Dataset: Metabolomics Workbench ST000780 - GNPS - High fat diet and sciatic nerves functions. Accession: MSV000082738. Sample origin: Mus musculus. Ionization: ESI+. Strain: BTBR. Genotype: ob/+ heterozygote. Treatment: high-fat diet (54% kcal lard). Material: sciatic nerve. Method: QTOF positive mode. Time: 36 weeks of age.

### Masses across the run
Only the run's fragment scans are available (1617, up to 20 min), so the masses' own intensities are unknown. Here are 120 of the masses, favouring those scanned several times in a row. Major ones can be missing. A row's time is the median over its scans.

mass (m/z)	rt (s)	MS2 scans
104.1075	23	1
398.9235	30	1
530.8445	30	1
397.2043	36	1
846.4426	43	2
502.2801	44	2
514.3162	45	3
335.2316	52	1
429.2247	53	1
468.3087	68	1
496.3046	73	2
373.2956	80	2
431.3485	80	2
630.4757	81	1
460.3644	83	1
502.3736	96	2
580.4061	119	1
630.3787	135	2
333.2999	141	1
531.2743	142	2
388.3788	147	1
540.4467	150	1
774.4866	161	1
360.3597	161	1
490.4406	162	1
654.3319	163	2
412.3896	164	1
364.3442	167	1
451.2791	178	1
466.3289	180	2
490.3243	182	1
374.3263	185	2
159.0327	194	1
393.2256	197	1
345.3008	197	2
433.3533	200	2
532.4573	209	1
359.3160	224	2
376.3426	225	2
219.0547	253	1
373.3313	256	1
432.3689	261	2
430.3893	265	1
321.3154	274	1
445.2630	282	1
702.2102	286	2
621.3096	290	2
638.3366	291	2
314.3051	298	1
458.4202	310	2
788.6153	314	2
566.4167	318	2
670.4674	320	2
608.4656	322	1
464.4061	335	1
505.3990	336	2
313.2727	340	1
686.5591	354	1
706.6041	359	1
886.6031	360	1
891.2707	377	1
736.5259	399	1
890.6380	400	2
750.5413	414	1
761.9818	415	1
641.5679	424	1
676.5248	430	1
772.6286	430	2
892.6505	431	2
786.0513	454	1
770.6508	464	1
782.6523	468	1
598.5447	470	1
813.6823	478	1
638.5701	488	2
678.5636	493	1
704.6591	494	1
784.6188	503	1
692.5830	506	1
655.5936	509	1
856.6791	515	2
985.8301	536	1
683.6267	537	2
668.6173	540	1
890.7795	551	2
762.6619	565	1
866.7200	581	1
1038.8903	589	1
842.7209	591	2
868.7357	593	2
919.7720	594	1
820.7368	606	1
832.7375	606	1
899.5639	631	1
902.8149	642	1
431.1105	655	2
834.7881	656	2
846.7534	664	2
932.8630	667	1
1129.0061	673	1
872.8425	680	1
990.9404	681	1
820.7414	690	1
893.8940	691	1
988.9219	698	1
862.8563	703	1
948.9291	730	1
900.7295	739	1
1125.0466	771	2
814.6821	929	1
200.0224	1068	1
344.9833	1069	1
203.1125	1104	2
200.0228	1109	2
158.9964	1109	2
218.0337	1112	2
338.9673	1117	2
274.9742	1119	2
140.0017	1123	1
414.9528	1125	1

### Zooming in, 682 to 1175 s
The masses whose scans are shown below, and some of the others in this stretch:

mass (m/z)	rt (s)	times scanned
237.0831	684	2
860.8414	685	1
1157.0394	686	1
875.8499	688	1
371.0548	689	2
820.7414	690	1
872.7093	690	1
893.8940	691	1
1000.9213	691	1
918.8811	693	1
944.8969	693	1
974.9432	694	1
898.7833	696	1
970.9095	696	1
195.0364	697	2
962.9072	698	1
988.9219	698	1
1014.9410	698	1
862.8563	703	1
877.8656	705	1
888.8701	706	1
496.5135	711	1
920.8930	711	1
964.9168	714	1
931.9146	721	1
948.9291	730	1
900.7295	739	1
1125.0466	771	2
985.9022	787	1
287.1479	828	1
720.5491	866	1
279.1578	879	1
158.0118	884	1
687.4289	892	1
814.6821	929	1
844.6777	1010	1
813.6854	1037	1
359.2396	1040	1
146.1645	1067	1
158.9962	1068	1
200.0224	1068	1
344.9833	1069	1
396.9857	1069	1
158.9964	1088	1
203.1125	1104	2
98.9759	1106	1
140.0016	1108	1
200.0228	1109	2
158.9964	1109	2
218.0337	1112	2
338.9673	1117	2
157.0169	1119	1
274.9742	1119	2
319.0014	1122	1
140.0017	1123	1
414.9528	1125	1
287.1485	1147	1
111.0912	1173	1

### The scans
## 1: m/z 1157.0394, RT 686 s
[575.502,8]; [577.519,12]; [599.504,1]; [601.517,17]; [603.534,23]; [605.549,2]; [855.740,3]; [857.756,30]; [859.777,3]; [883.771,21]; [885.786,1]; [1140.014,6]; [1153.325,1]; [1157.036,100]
Likely formula C73H134O8 ([M+NH4]+, ion C73H138NO8+). Likely class: Glycerolipids.
Annotated peaks:
m/z 855.740 C55H99O6+
m/z 857.756 C55H101O6+
m/z 859.777 C55H103O6+
m/z 883.771 C57H103O6+
m/z 1140.014 C73H135O8+ (loss of NH3)
m/z 1157.036 C73H138NO8+ (precursor)
Candidates for C73H134O8 [M+NH4]+, with the chance of each:
0.06 CCCCCC=CCC=CCCCCCCCC(=O)OC(COC(=O)CCCCCCCC=CCCCCCCCC)COC(=O)CCCCCC(CCCCCCCCCCC)OC(=O)CCCCCCCCCCCCCCC (in silico)
0.05 CCCCCC=CCC=CCCCCCCCC(=O)OC(COC(=O)CCCCCCCC=CCCCCCCCC)COC(=O)CCCCCCCC(CCCCCCCCC)OC(=O)CCCCCCCCCCCCCCC (in silico)
0.03 CCCCCC=CCC=CCCCCCCCC(=O)OC(COC(=O)CCCCCCCC=CCCCCCCCC)COC(=O)CCCC(CCCCCCCCCCCCC)OC(=O)CCCCCCCCCCCCCCC (in silico)
0.86 something else

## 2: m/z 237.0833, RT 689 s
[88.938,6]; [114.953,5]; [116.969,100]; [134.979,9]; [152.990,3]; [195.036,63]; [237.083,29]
Reads as inorganic or metal-containing ion.

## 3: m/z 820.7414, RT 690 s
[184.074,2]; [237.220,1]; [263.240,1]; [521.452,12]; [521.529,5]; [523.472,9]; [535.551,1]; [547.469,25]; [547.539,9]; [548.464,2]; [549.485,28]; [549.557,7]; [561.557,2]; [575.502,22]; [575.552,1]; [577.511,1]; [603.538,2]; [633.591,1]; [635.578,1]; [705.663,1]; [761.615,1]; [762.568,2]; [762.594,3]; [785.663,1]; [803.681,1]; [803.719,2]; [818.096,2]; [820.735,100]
[M+NH4]+ of TG 48:2, C51H94O6 (rule-based lipid annotation). Sum composition; the individual chains are not resolved.
Annotated peaks:
m/z 521.529 C35H69O2+
m/z 523.472 C33H63O4+
m/z 549.485 C35H65O4+
m/z 575.502 C37H67O4+
m/z 603.538 C39H71O4+
m/z 803.719 C51H95O6+ (loss of NH3)
m/z 820.735 C51H98NO6+ (precursor)

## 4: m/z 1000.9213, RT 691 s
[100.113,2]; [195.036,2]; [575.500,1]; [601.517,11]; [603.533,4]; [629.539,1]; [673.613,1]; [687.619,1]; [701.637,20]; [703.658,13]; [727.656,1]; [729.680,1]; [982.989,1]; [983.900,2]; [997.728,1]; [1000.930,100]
The ion is C64H122NO6+. Likely class: Glycerolipids.
Annotated peaks:
m/z 601.517 C39H69O4+
m/z 603.533 C39H71O4+
m/z 701.637 C45H83NO4+•
m/z 703.658 C46H87O4+
m/z 727.656 C48H87O4+
m/z 729.680 C48H89O4+
m/z 983.900 C64H119O6+ (loss of NH3)
m/z 1000.930 C64H122NO6+ (precursor)

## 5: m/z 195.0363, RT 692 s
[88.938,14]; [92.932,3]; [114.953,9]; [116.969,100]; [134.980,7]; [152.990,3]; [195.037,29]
Reads as inorganic or metal-containing ion.

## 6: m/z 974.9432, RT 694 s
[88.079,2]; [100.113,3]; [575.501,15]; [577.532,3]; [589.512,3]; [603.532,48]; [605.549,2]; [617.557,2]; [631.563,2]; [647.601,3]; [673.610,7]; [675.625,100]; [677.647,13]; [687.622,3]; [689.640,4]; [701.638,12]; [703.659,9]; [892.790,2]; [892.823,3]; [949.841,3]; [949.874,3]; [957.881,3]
Best ion formula, uncertain: C63H124NO5+.
Annotated peaks:
m/z 675.625 C44H83O4+
m/z 677.647 C44H85O4+
m/z 703.659 C46H87O4+

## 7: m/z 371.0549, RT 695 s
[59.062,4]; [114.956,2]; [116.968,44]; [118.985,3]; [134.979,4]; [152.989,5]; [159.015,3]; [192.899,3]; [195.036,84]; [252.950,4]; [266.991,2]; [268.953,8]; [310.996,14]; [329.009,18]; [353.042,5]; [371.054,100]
Reads as metal adduct ion.

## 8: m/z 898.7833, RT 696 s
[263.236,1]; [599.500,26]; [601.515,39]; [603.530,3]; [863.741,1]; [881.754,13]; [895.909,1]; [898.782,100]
Best ion formula, uncertain: C55H105NNaO6+. This ion alone may not settle the call.
Annotated peaks:
m/z 599.500 C37H68NaO4+
m/z 601.515 C37H70NaO4+
m/z 603.530 C37H72NaO4+
m/z 881.754 C55H102NaO6+ (loss of NH3)
m/z 898.782 C55H105NNaO6+ (precursor)

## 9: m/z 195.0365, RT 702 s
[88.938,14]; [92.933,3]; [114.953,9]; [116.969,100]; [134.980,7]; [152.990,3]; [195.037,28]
Reads as inorganic or metal-containing ion.

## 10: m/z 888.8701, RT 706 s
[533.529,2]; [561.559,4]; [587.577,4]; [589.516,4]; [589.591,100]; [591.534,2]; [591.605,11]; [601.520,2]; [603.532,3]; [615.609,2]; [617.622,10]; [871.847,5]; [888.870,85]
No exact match. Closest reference: TG 56:2 ([M+NH4]+ 932.8641), shifted by -43.9898 (-CO2). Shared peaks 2, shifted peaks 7. So [M+NH4]+ of C58H110O4. Treat the relationship as a lead only.
Annotated peaks:
m/z 533.529 C36H69O2+
m/z 561.559 C38H73O2+
m/z 589.591 C40H77O2+
m/z 591.605 C40H79O2+
m/z 888.870 C58H114NO4+ (precursor)

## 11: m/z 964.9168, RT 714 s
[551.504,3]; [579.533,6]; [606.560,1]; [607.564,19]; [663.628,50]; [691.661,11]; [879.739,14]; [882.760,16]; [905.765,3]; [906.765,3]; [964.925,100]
Likely formula C61H118O6 ([M+NH4]+, ion C61H122NO6+). Likely class: Glycerolipids.
Annotated peaks:
m/z 551.504 C35H67O4+
m/z 579.533 C37H71O4+
m/z 607.564 C39H75O4+
m/z 663.628 C43H83O4+
m/z 691.661 C45H87O4+
m/z 964.925 C61H122NO6+ (precursor)

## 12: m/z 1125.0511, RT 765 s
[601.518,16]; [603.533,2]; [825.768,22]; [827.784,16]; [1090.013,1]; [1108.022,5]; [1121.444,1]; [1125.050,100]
Best ion formula, uncertain: C73H138NO6+.
Annotated peaks:
m/z 825.768 C55H101O4+
m/z 827.784 C55H103O4+
m/z 1108.022 C73H135O6+ (loss of NH3)
m/z 1125.050 C73H138NO6+ (precursor)

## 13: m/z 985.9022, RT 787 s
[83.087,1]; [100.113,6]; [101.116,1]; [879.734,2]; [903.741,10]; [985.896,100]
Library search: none. No formula scored well. By mass alone: 100.113 C6H14N+, 83.087 C6H11+.

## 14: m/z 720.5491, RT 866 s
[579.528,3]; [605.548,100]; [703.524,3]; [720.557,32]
The ion is C39H79NO8P+. Likely class: Glycerophospholipids.

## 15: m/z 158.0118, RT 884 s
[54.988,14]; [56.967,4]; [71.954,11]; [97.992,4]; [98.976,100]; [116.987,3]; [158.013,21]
Reads as inorganic or metal-containing ion.

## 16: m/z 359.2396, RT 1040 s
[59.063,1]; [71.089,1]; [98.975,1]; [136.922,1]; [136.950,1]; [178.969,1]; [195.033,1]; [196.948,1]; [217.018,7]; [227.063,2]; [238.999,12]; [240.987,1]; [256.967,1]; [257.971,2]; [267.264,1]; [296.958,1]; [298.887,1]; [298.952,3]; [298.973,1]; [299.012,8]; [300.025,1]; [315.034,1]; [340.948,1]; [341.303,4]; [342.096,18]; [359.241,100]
Best ion formula, uncertain: C17H36NaO6+. This ion alone may not settle the call.

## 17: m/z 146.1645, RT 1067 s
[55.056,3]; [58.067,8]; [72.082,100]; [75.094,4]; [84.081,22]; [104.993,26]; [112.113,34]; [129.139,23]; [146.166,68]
Best ion formula, uncertain: C7H20N3+. The call may need more than this one scan. Much of the strong signal is not assigned to this ion.

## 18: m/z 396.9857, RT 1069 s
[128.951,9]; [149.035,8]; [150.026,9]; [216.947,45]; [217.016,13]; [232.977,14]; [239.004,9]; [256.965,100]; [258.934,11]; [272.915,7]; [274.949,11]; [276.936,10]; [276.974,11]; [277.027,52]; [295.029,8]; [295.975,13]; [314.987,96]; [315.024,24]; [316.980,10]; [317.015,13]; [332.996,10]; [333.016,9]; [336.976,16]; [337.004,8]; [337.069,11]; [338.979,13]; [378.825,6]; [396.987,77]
Reads as inorganic or metal-containing ion. A better scan would help confirm this.

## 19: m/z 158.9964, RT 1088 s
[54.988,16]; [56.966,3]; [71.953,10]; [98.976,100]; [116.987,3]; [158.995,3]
Reads as inorganic or metal-containing ion.

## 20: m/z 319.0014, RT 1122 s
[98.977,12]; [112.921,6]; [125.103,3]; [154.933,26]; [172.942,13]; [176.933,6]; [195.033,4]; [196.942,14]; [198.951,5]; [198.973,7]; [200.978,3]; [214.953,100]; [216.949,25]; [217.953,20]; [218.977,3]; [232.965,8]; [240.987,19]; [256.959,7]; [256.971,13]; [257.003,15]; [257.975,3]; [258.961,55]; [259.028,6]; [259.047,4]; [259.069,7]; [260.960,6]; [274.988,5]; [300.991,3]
Reads as inorganic or metal-containing ion.

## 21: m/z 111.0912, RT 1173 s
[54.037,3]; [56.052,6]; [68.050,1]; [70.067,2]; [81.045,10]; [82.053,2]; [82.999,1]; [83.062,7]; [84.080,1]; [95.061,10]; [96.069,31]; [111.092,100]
The ion is C6H11N2+. Likely class: Azoles.
Annotated peaks:
m/z 81.045 C4H5N2+ (loss of C2H6)
m/z 95.061 C5H7N2+ (loss of CH4)
m/z 111.092 C6H11N2+ (precursor)

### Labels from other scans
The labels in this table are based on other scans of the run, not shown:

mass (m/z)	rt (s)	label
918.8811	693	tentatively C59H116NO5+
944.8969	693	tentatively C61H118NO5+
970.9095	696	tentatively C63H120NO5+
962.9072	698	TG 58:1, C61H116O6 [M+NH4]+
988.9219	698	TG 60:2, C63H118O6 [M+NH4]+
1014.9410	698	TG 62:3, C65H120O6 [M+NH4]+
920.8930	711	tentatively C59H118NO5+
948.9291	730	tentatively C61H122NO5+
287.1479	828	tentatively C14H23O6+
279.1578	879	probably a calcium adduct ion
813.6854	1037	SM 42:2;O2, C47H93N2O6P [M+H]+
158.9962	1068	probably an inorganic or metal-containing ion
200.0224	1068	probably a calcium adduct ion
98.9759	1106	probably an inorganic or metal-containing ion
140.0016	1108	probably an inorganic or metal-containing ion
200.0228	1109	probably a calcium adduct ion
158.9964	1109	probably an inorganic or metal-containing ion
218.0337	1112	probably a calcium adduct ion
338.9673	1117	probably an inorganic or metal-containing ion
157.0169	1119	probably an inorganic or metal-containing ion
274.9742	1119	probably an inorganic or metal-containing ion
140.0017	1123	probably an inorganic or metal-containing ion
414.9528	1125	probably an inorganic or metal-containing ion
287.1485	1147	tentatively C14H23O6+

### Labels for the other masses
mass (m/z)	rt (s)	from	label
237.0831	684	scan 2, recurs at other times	probably an inorganic or metal-containing ion (perhaps background, or a peak's tail)
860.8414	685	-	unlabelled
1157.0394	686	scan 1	probably C73H134O8 [M+NH4]+
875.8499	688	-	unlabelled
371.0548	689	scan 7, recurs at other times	probably a metal adduct ion (perhaps background, or a peak's tail)
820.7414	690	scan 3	TG 48:2, C51H94O6 [M+NH4]+
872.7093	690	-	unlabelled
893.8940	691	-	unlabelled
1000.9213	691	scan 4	C64H122NO6+
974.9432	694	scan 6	tentatively C63H124NO5+
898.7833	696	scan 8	tentatively C55H105NNaO6+
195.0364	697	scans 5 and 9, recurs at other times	probably an inorganic or metal-containing ion (perhaps background, or a peak's tail)
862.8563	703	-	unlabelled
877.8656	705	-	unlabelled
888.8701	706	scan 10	probably C58H110O4 [M+NH4]+
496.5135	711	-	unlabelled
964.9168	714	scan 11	probably C61H118O6 [M+NH4]+
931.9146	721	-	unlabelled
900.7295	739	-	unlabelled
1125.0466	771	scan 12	tentatively C73H138NO6+
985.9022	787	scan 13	unlabelled
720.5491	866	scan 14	C39H79NO8P+
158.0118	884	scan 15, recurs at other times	probably an inorganic or metal-containing ion (perhaps background, or a peak's tail)
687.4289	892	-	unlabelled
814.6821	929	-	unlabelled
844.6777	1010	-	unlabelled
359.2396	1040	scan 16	tentatively C17H36NaO6+
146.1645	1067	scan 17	tentatively C7H20N3+ (the spectrum may be mixed)
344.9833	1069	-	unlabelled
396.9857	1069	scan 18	probably an inorganic or metal-containing ion
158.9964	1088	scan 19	probably an inorganic or metal-containing ion
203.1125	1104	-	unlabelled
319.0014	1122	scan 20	probably an inorganic or metal-containing ion
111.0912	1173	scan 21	C6H11N2+